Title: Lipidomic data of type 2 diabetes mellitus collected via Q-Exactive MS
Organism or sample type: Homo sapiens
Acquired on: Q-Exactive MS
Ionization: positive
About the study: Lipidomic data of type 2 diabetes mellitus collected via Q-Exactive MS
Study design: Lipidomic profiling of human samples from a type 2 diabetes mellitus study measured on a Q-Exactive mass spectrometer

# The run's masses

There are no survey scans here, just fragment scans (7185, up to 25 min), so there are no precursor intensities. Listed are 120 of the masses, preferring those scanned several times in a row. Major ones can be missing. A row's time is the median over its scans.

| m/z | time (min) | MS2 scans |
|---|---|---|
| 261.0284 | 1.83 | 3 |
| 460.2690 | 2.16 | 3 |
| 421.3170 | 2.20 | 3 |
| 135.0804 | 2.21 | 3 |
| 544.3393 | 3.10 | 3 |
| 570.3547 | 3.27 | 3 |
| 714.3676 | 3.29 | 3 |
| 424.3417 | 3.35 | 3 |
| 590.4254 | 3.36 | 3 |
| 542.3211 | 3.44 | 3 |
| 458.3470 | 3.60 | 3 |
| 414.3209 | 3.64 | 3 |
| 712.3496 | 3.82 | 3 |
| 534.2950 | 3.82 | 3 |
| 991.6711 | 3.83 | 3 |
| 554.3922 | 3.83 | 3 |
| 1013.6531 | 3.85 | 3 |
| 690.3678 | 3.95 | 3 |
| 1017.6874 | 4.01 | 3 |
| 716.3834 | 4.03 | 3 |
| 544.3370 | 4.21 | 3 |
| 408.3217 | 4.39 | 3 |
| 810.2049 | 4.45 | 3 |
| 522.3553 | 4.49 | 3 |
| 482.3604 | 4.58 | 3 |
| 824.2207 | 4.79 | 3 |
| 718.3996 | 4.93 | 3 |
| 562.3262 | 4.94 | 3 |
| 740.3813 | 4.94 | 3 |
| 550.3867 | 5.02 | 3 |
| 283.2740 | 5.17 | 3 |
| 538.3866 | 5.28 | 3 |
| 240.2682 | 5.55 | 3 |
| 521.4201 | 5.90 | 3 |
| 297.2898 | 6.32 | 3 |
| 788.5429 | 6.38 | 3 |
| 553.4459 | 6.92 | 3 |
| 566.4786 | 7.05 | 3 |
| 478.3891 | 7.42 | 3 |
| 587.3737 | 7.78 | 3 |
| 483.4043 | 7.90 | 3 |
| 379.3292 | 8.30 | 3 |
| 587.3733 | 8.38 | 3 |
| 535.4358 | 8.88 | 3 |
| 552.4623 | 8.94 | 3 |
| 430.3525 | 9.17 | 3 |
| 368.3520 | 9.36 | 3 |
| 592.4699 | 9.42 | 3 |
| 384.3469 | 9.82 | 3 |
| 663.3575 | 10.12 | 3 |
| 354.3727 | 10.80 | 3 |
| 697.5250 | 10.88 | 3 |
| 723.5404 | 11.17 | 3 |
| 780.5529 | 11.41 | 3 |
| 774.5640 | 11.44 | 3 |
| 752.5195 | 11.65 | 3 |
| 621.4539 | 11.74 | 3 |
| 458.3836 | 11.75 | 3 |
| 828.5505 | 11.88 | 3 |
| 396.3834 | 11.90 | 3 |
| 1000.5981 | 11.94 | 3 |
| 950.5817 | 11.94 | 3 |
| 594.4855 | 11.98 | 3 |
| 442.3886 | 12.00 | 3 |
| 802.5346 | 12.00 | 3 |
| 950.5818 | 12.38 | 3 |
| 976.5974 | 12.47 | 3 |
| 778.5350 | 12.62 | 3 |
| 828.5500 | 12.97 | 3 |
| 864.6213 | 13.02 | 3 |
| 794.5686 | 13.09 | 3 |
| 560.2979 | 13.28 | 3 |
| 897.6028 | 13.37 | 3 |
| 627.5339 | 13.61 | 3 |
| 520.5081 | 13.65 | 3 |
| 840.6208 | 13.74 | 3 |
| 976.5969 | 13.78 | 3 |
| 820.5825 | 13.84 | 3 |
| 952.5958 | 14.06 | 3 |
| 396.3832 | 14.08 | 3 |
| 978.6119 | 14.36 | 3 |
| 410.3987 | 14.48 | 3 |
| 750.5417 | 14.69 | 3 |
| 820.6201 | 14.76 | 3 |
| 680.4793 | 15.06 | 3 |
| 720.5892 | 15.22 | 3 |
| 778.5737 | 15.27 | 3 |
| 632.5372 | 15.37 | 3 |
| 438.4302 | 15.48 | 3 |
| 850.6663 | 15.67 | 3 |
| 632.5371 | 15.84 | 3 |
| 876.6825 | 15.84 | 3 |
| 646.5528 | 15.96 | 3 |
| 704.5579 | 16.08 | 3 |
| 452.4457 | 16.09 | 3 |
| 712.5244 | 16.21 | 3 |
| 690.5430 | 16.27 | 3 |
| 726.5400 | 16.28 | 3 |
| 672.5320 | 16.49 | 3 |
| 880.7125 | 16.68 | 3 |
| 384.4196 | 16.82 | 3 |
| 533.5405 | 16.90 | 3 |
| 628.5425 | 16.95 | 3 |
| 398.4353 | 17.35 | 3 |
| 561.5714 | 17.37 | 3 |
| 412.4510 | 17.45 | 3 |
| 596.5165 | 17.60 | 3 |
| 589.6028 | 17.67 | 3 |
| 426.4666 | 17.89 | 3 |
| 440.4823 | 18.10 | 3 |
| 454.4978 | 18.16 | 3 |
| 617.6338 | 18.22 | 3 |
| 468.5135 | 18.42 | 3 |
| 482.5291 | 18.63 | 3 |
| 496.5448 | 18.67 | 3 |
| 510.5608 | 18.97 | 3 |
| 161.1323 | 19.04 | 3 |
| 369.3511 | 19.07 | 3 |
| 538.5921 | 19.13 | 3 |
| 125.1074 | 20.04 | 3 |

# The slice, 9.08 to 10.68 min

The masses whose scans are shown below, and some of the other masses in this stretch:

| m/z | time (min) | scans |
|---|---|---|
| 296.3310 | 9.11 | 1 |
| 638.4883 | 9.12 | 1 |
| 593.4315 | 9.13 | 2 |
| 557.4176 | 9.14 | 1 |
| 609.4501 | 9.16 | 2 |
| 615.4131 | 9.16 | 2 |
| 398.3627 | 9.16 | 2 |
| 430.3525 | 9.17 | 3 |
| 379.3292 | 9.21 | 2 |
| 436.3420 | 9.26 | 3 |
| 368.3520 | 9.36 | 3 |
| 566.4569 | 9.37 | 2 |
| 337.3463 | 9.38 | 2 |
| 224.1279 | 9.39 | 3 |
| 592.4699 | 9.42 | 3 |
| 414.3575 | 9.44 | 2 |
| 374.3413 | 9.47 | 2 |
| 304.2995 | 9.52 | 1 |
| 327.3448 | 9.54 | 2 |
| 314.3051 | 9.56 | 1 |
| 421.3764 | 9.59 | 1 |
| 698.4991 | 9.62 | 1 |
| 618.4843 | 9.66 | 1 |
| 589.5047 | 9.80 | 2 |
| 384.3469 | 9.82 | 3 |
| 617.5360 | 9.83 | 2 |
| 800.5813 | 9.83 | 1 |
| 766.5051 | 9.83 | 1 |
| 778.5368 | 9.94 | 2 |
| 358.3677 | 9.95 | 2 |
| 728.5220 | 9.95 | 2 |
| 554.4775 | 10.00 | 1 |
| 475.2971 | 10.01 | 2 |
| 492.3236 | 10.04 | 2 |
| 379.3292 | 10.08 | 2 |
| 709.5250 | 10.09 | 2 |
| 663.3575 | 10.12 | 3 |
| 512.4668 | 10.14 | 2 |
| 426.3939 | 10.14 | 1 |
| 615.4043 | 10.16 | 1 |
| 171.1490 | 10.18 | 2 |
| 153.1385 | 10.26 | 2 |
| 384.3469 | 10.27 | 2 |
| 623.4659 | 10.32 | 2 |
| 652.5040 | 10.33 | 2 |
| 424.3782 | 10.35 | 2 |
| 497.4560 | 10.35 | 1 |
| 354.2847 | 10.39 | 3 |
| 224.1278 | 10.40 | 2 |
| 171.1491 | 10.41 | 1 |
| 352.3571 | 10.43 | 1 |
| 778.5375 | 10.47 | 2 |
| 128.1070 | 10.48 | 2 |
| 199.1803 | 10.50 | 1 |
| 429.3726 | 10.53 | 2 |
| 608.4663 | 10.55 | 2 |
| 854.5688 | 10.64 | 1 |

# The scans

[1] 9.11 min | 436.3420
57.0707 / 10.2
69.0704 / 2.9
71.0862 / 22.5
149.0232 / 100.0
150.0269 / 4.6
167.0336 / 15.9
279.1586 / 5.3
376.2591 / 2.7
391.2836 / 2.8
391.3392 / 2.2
C26H46NO4+; most likely C26H42O4 as [M+NH4]+. No structure assigned. Likely class: Benzene and substituted derivatives.
Chance of each structure for C26H42O4 [M+NH4]+: Dinonyl phthalate, CCCCCCCCCOC(=O)c1ccccc1C(=O)OCCCCCCCCC (0.11) | Octyl decyl phthalate, CCCCCCCCCCOC(=O)c1ccccc1C(=O)OCCCCCCCC (0.05) | 1-O-heptyl 2-O-undecyl benzene-1,2-dicarboxylate, CCCCCCCCCCCOC(=O)c1ccccc1C(=O)OCCCCCCC (0.04) | bis(2-ethylheptyl) benzene-1,2-dicarboxylate, CCCCCC(CC)COC(=O)c1ccccc1C(=O)OCC(CC)CCCCC (0.03) | none of these (0.77)
Peak formulas, by exact mass: 167.0336 C8H7O4+ | 149.0232 C8H5O3+ | 71.0862 C5H11+ | 57.0707 C4H9+

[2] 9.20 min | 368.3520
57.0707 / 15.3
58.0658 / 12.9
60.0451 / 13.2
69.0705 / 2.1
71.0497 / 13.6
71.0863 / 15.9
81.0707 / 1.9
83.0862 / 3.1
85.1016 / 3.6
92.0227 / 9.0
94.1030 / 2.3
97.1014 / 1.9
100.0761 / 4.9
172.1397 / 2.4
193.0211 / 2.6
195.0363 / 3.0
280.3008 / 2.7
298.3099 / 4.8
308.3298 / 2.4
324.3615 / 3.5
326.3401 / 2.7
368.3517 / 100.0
Composition C23H46NO2+; not identified further.
Peak formulas, by exact mass: 368.3517 C23H46NO2+ precursor | 280.3008 C19H38N+ loss of C4H8O2 | 100.0761 C5H10NO+ | 97.1014 C7H13+ | 85.1016 C6H13+ | 83.0862 C6H11+ | 81.0707 C6H9+ | 71.0863 C5H11+ | 71.0497 C4H7O+ | 69.0705 C5H9+ | 60.0451 C2H6NO+ | 58.0658 C3H8N+ | 57.0707 C4H9+

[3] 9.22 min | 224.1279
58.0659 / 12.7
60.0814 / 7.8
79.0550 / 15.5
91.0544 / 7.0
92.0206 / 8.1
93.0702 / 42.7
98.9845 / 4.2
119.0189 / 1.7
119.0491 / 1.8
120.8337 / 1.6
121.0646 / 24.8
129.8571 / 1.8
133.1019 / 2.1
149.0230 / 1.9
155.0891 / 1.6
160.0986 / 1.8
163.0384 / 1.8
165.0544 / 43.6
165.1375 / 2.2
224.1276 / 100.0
Composition C12H18NO3+; not identified further.
Chance of each structure for C12H18NO3 [M]+: tyrosine betaine, C[N+](C)(C)C(Cc1ccc(O)cc1)C(=O)O (0.10) | C[N+](C)(C)CC(OC(=O)O)c1ccccc1 (in silico) (0.05) | none of these (0.85)
Peak formulas, by exact mass: 224.1276 C12H18NO3+ precursor | 165.0544 C9H9O3+ loss of C3H9N | 133.1019 C10H13+ loss of C2H5NO3 | 121.0646 C8H9O+ loss of C4H9NO2 | 119.0491 C8H7O+ loss of C4H11NO2 | 93.0702 C7H9+ loss of C5H9NO3 | 91.0544 C7H7+ loss of C5H11NO3 | 79.0550 C6H7+ loss of C6H11NO3 | 60.0814 C3H10N+ loss of C9H8O3 | 58.0659 C3H8N+ loss of C9H10O3

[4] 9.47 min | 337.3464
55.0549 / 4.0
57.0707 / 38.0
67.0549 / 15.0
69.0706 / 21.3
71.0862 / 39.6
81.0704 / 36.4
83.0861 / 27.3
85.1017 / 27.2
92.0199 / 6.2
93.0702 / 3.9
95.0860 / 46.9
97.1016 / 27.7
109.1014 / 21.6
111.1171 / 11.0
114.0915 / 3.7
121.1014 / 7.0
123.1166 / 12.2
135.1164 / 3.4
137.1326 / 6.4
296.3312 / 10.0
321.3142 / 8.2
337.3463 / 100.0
Composition C23H45O+; not identified further.
Chance of each structure for C23H46O2 [M+H-H2O]+: 6-Hydroxy-4-tricosanone, CCCCCCCCCCCCCCCCCC(O)CC(=O)CCC (0.11) | CCCCCCCCCCCCCCCCCCCC(=O)CCCO (in silico) (0.04) | none of these (0.85)
Peak formulas, by exact mass: 337.3463 C23H45O+ precursor | 137.1326 C10H17+ | 135.1164 C10H15+ | 123.1166 C9H15+ | 121.1014 C9H13+ | 111.1171 C8H15+ | 109.1014 C8H13+ | 97.1016 C7H13+ | 95.0860 C7H11+ | 93.0702 C7H9+ | 85.1017 C6H13+ | 83.0861 C6H11+ | 81.0704 C6H9+ | 71.0862 C5H11+ | 69.0706 C5H9+ | 67.0549 C5H7+ | 57.0707 C4H9+ | 55.0549 C4H7+

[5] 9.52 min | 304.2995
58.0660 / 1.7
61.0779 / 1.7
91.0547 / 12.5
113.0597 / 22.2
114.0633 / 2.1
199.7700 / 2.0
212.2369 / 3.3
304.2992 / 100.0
Composition C21H38N+; not identified further.

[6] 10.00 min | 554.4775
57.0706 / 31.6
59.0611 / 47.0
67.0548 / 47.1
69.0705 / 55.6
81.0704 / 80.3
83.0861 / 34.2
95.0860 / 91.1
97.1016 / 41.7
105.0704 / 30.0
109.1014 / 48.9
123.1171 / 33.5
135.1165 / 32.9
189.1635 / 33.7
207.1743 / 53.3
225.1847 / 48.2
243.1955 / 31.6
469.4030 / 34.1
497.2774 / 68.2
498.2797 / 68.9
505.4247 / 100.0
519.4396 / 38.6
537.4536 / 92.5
C33H64NO5+; most likely C33H60O5 as [M+NH4]+. No structure assigned.
Peak formulas, by exact mass: 537.4536 C33H61O5+ loss of NH3 | 505.4247 C32H57O4+ | 243.1955 C14H27O3+ | 225.1847 C14H25O2+ | 207.1743 C14H23O+ | 189.1635 C14H21+ | 135.1165 C10H15+ | 123.1171 C9H15+ | 109.1014 C8H13+ | 105.0704 C8H9+ | 97.1016 C7H13+ | 95.0860 C7H11+ | 83.0861 C6H11+ | 81.0704 C6H9+ | 69.0705 C5H9+ | 67.0548 C5H7+ | 57.0706 C4H9+

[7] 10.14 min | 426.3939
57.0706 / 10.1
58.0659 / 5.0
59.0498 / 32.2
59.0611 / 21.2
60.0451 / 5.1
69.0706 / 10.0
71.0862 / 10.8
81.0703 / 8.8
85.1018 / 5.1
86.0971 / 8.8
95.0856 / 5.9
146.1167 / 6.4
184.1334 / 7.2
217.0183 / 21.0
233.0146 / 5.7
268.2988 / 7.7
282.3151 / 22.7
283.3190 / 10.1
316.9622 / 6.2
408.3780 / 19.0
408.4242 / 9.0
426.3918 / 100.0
Small ions: 95.0856 C7H11+, 86.0971 C5H12N+, 85.1018 C6H13+, 81.0703 C6H9+, 71.0862 C5H11+. Often a marker: 86.0971 (leucine or isoleucine immonium); isomers are possible.

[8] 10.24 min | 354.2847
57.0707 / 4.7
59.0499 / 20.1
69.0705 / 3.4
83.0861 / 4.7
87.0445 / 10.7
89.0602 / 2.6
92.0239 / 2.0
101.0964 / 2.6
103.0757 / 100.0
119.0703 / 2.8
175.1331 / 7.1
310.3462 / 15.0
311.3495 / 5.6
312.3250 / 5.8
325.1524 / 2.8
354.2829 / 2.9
C17H40NO6+; most likely C17H36O6 as [M+NH4]+. No structure assigned. Likely class: Organooxygen compounds.
Chance of each structure for C17H36O6 [M+NH4]+: CCCCOCCOCCOCOCCOCCOCCCC (0.41) | none of these (0.59)
Peak formulas, by exact mass: 354.2829 C17H40NO6+ precursor | 175.1331 C9H19O3+ | 103.0757 C5H11O2+ | 87.0445 C4H7O2+ | 83.0861 C6H11+ | 59.0499 C3H7O+ | 57.0707 C4H9+

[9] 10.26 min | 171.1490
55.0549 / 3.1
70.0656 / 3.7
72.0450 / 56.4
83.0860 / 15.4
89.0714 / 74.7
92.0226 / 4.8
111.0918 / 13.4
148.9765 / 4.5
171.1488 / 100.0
C9H19N2O+; most likely C9H18N2O as [M+H]+. No structure assigned.
Chance of each structure for C9H18N2O [M+H]+: 3-Cyclohexyl-1,1-dimethylurea, CN(C)C(=O)NC1CCCCC1 (0.28) | none of these (0.72)
Peak formulas, by exact mass: 171.1488 C9H19N2O+ precursor | 111.0918 C6H11N2+ loss of C3H8O | 89.0714 C3H9N2O+ loss of C6H10 | 83.0860 C6H11+ loss of C3H8N2O | 72.0450 C3H6NO+ loss of C6H13N | 70.0656 C4H8N+ loss of C5H11NO | 55.0549 C4H7+ loss of C5H12N2O

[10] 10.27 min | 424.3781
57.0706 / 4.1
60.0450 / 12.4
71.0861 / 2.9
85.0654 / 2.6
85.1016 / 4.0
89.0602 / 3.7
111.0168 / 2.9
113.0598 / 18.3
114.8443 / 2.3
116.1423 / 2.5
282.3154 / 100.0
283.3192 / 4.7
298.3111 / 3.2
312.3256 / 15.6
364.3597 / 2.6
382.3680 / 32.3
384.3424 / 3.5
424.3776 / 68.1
Ion formula probably C26H50NO3+.
Peak formulas, by exact mass: 424.3776 C26H50NO3+ precursor | 382.3680 C24H48NO2+ loss of C2H2O | 282.3154 C19H40N+ loss of C7H10O3 | 113.0598 C6H9O2+ | 60.0450 C2H6NO+ | 57.0706 C4H9+

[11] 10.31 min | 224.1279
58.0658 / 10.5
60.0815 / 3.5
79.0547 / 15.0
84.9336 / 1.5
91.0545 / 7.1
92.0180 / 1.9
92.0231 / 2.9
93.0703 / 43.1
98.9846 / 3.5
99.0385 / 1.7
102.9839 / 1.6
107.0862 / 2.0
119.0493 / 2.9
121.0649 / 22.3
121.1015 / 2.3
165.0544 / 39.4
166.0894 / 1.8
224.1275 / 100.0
Composition C12H18NO3+; not identified further.
Chance of each structure for C12H18NO3 [M]+: tyrosine betaine, C[N+](C)(C)C(Cc1ccc(O)cc1)C(=O)O (0.10) | C[N+](C)(C)CC(OC(=O)O)c1ccccc1 (in silico) (0.05) | none of these (0.85)
Peak formulas, by exact mass: 224.1275 C12H18NO3+ precursor | 165.0544 C9H9O3+ loss of C3H9N | 121.1015 C9H13+ loss of C3H5NO3 | 121.0649 C8H9O+ loss of C4H9NO2 | 119.0493 C8H7O+ loss of C4H11NO2 | 107.0862 C8H11+ loss of C4H7NO3 | 93.0703 C7H9+ loss of C5H9NO3 | 91.0545 C7H7+ loss of C5H11NO3 | 79.0547 C6H7+ loss of C6H11NO3 | 60.0815 C3H10N+ loss of C9H8O3 | 58.0658 C3H8N+ loss of C9H10O3

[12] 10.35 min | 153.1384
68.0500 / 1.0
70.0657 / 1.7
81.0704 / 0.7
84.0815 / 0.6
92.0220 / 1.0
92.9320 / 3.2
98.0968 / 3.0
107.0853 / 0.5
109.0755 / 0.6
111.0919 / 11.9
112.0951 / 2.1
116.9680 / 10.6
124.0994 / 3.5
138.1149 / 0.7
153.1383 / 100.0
Composition C9H17N2+; not identified further.
Peak formulas, by exact mass: 153.1383 C9H17N2+ precursor | 111.0919 C6H11N2+ loss of C3H6 | 109.0755 C6H9N2+ loss of C3H8 | 107.0853 C8H11+ loss of CH6N2 | 98.0968 C6H12N+ loss of C3H5N | 84.0815 C5H10N+ loss of C4H7N | 81.0704 C6H9+ loss of C3H8N2 | 70.0657 C4H8N+ loss of C5H9N | 68.0500 C4H6N+ loss of C5H11N

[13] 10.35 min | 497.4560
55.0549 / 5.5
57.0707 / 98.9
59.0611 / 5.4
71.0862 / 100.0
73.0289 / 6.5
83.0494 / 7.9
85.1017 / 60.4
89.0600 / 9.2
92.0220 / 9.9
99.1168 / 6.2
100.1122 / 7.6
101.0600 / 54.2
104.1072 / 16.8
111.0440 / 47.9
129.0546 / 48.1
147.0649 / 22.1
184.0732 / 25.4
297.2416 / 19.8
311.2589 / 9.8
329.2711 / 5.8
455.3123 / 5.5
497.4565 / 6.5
Composition C31H61O4+; not identified further.
Peak formulas, by exact mass: 497.4565 C31H61O4+ precursor | 311.2589 C19H35O3+ loss of C12H26O | 147.0649 C6H11O4+ | 129.0546 C6H9O3+ | 111.0440 C6H7O2+ | 101.0600 C5H9O2+ | 99.1168 C7H15+ | 85.1017 C6H13+ | 83.0494 C5H7O+ | 73.0289 C3H5O2+ | 71.0862 C5H11+ | 57.0707 C4H9+ | 55.0549 C4H7+

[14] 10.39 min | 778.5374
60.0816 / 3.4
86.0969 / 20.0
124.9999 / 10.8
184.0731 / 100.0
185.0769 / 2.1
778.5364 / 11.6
phosphatidylcholine; PC 36:6; C44H76NO8P; [M+H]+.
Peak formulas, by exact mass: 778.5364 C44H77NO8P+ precursor | 184.0731 C5H15NO4P+ | 124.9999 C2H6O4P+ | 86.0969 C5H12N+

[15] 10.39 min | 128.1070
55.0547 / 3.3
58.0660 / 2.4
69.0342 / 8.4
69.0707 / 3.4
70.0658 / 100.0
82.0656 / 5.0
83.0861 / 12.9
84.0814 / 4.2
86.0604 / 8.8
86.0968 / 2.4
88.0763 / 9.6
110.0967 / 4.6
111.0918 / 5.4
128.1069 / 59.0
Composition C7H14NO+; not identified further.
Peak formulas, by exact mass: 128.1069 C7H14NO+ precursor | 110.0967 C7H12N+ loss of H2O | 88.0763 C4H10NO+ loss of C3H4 | 86.0604 C4H8NO+ loss of C3H6 | 84.0814 C5H10N+ loss of C2H4O | 83.0861 C6H11+ loss of CH3NO | 82.0656 C5H8N+ loss of C2H6O | 70.0658 C4H8N+ loss of C3H6O | 69.0342 C4H5O+ loss of C3H9N

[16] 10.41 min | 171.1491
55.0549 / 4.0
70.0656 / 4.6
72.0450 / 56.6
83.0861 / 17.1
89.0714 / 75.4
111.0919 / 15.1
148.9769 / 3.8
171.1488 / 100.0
C9H19N2O+; most likely C9H18N2O as [M+H]+. No structure assigned.
Chance of each structure for C9H18N2O [M+H]+: 3-Cyclohexyl-1,1-dimethylurea, CN(C)C(=O)NC1CCCCC1 (0.28) | none of these (0.72)
Peak formulas, by exact mass: 171.1488 C9H19N2O+ precursor | 111.0919 C6H11N2+ loss of C3H8O | 89.0714 C3H9N2O+ loss of C6H10 | 83.0861 C6H11+ loss of C3H8N2O | 72.0450 C3H6NO+ loss of C6H13N | 70.0656 C4H8N+ loss of C5H11NO | 55.0549 C4H7+ loss of C5H12N2O

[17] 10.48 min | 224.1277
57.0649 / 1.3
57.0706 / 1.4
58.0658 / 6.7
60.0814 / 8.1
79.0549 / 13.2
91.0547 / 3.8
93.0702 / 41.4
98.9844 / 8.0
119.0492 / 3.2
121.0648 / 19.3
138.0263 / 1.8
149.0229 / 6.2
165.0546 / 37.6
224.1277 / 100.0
Composition C12H18NO3+; not identified further.
Chance of each structure for C12H18NO3 [M]+: tyrosine betaine, C[N+](C)(C)C(Cc1ccc(O)cc1)C(=O)O (0.10) | C[N+](C)(C)CC(OC(=O)O)c1ccccc1 (in silico) (0.05) | none of these (0.85)
Peak formulas, by exact mass: 224.1277 C12H18NO3+ precursor | 165.0546 C9H9O3+ loss of C3H9N | 121.0648 C8H9O+ loss of C4H9NO2 | 119.0492 C8H7O+ loss of C4H11NO2 | 93.0702 C7H9+ loss of C5H9NO3 | 91.0547 C7H7+ loss of C5H11NO3 | 79.0549 C6H7+ loss of C6H11NO3 | 60.0814 C3H10N+ loss of C9H8O3 | 58.0658 C3H8N+ loss of C9H10O3

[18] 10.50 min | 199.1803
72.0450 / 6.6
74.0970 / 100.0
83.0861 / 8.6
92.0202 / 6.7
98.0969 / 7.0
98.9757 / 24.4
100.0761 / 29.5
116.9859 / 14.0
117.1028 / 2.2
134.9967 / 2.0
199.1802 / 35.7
C11H23N2O+; most likely C11H22N2O as [M+H]+. No structure assigned.
Chance of each structure for C11H22N2O [M+H]+: 3-cyclohexyl-1,1-diethylurea, CCN(CC)C(=O)NC1CCCCC1 (0.14) | none of these (0.86)
Peak formulas, by exact mass: 199.1802 C11H23N2O+ precursor | 100.0761 C5H10NO+ loss of C6H13N | 98.0969 C6H12N+ loss of C5H11NO | 83.0861 C6H11+ loss of C5H12N2O | 74.0970 C4H12N+ loss of C7H11NO | 72.0450 C3H6NO+ loss of C8H17N

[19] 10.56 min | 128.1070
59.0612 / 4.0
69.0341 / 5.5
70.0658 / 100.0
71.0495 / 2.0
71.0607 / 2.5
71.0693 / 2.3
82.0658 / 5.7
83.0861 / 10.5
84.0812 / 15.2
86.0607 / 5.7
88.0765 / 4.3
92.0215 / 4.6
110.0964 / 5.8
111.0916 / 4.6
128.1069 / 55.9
Composition C7H14NO+; not identified further.
Peak formulas, by exact mass: 128.1069 C7H14NO+ precursor | 110.0964 C7H12N+ loss of H2O | 88.0765 C4H10NO+ loss of C3H4 | 86.0607 C4H8NO+ loss of C3H6 | 84.0812 C5H10N+ loss of C2H4O | 83.0861 C6H11+ loss of CH3NO | 82.0658 C5H8N+ loss of C2H6O | 70.0658 C4H8N+ loss of C3H6O | 69.0341 C4H5O+ loss of C3H9N

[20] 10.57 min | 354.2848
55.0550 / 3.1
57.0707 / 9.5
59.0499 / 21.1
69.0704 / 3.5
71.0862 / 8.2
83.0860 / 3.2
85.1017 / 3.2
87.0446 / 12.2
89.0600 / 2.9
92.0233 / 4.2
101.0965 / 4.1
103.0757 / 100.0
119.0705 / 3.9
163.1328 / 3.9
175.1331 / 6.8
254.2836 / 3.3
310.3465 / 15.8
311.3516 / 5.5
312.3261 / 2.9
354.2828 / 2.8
C17H40NO6+; most likely C17H36O6 as [M+NH4]+. No structure assigned.
Chance of each structure for C17H36O6 [M+NH4]+: CCCCOCCOCCOCOCCOCCOCCCC (0.41) | none of these (0.59)
Peak formulas, by exact mass: 354.2828 C17H40NO6+ precursor | 175.1331 C9H19O3+ | 103.0757 C5H11O2+ | 101.0965 C6H13O+ | 87.0446 C4H7O2+ | 71.0862 C5H11+ | 59.0499 C3H7O+ | 57.0707 C4H9+

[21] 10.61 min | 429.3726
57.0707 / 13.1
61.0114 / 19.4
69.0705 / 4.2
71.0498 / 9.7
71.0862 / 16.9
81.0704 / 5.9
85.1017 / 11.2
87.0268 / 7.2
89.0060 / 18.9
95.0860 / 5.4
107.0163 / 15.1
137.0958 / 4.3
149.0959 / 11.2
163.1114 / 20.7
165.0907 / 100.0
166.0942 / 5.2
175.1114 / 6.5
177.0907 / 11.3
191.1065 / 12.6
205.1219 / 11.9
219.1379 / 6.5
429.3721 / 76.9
Composition C29H49O2+; not identified further.
Chance of each structure: Cc1c(C)c2c(c(C)c1O)C=CC(C)(CCCC(C)CCCC(C)CCCC(C)C)O2 as [M+H]+ (0.12) | Tocopherylquinone, CC1=C(C)C(=O)C(CCC(C)(O)CCCC(C)CCCC(C)CCCC(C)C)=C(C)C1=O as [M+H-H2O]+ (0.09) | Cc1c(C)c2c(c(C)c1O)CCC(C)(CCCC(C)CCCC(C)CCCC(C)(C)O)O2 as [M+H-H2O]+ (0.04) | 13-hydroxy-alpha-tocopherol, Cc1c(C)c2c(c(C)c1O)CCC(C)(CCCC(C)CCCC(C)CCCC(C)CO)O2 as [M+H-H2O]+ (0.03) | none of these (0.72)
Peak formulas, by exact mass: 429.3721 C29H49O2+ precursor | 219.1379 C14H19O2+ | 205.1219 C13H17O2+ | 191.1065 C12H15O2+ | 177.0907 C11H13O2+ | 175.1114 C12H15O+ | 165.0907 C10H13O2+ | 163.1114 C11H15O+ | 149.0959 C10H13O+ | 137.0958 C9H13O+ | 95.0860 C7H11+ | 85.1017 C6H13+ | 81.0704 C6H9+ | 71.0862 C5H11+ | 71.0498 C4H7O+ | 69.0705 C5H9+ | 57.0707 C4H9+

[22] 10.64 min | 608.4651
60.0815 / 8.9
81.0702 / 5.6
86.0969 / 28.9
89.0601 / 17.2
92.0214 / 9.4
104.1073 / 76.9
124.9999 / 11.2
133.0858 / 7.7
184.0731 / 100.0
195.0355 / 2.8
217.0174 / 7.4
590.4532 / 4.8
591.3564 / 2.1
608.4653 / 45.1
lysophosphatidylcholine; LPC 24:0; C32H66NO7P; [M+H]+.
Peak formulas, by exact mass: 608.4653 C32H67NO7P+ precursor | 184.0731 C5H15NO4P+ | 124.9999 C2H6O4P+ | 104.1073 C5H14NO+ | 86.0969 C5H12N+ | 81.0702 C6H9+ | 60.0815 C3H10N+

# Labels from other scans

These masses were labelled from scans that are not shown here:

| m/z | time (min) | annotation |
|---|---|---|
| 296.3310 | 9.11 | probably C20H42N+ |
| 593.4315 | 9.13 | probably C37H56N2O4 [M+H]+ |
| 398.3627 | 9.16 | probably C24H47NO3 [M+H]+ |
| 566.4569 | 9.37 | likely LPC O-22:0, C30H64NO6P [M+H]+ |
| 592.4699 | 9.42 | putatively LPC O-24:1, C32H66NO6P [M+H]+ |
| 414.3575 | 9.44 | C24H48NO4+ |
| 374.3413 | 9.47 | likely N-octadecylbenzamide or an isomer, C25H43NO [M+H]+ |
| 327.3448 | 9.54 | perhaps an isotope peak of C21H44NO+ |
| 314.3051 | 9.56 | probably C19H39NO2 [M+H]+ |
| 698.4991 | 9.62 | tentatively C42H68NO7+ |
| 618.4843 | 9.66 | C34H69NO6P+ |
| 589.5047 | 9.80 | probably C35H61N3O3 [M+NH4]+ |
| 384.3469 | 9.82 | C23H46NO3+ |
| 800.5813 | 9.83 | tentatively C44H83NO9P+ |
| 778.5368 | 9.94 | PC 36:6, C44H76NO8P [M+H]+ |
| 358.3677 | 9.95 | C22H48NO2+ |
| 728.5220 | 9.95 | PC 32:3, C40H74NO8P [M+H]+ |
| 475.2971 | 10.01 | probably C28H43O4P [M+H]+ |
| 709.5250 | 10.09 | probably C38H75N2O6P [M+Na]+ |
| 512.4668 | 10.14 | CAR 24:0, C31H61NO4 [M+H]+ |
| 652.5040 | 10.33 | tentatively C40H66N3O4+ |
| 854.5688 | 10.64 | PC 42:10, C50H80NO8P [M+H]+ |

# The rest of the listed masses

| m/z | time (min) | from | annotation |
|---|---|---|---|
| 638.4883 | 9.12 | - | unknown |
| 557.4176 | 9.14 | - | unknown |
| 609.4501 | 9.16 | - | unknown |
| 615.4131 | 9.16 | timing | probably [M+Na]+ of the molecule that gives 593.4315 (C37H56N2O4) |
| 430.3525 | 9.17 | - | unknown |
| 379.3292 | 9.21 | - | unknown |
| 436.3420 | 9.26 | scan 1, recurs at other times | probably C26H42O4 [M+NH4]+ (perhaps background, or a peak's tail) |
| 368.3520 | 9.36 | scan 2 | C23H46NO2+ |
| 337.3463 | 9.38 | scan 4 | C23H45O+ |
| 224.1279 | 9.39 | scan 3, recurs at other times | C12H18NO3+ (perhaps background, or a peak's tail) |
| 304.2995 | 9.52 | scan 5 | probably C21H38N+ |
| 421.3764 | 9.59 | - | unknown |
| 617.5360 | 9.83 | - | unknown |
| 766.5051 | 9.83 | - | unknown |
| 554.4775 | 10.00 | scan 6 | probably C33H60O5 [M+NH4]+ |
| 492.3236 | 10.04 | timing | probably [M+NH4]+ of the molecule that gives 475.2971 (C28H43O4P) |
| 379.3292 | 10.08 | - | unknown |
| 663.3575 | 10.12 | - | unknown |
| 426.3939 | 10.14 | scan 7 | unknown |
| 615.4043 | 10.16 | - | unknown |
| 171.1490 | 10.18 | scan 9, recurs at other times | probably C9H18N2O [M+H]+ (perhaps background, or a peak's tail) |
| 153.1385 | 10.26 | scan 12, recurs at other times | C9H17N2+ (perhaps background, or a peak's tail) |
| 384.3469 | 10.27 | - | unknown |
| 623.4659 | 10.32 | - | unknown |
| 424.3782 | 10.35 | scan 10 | tentatively C26H50NO3+ |
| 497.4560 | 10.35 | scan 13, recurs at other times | C31H61O4+ (perhaps background, or a peak's tail) |
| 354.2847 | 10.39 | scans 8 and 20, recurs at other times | probably C17H36O6 [M+NH4]+ (perhaps background, or a peak's tail) |
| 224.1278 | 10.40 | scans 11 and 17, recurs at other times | C12H18NO3+ (perhaps background, or a peak's tail) |
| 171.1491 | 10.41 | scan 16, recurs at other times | probably C9H18N2O [M+H]+ (perhaps background, or a peak's tail) |
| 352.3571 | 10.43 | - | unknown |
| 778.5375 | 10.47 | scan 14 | PC 36:6, C44H76NO8P [M+H]+ |
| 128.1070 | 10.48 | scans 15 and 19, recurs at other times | C7H14NO+ (perhaps background, or a peak's tail) |
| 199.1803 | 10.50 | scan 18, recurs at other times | probably C11H22N2O [M+H]+ (perhaps background, or a peak's tail) |
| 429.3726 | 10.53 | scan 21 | C29H49O2+ |
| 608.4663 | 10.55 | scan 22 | LPC 24:0, C32H66NO7P [M+H]+ |

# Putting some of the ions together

- At 9.13 min, 2 masses probably come from one molecule, C37H56N2O4: 593.4315 [M+H]+ and 615.4131 [M+Na]+.
- At 10.01 min, 2 masses probably come from one molecule, C28H43O4P: 475.2971 [M+H]+ and 492.3236 [M+NH4]+.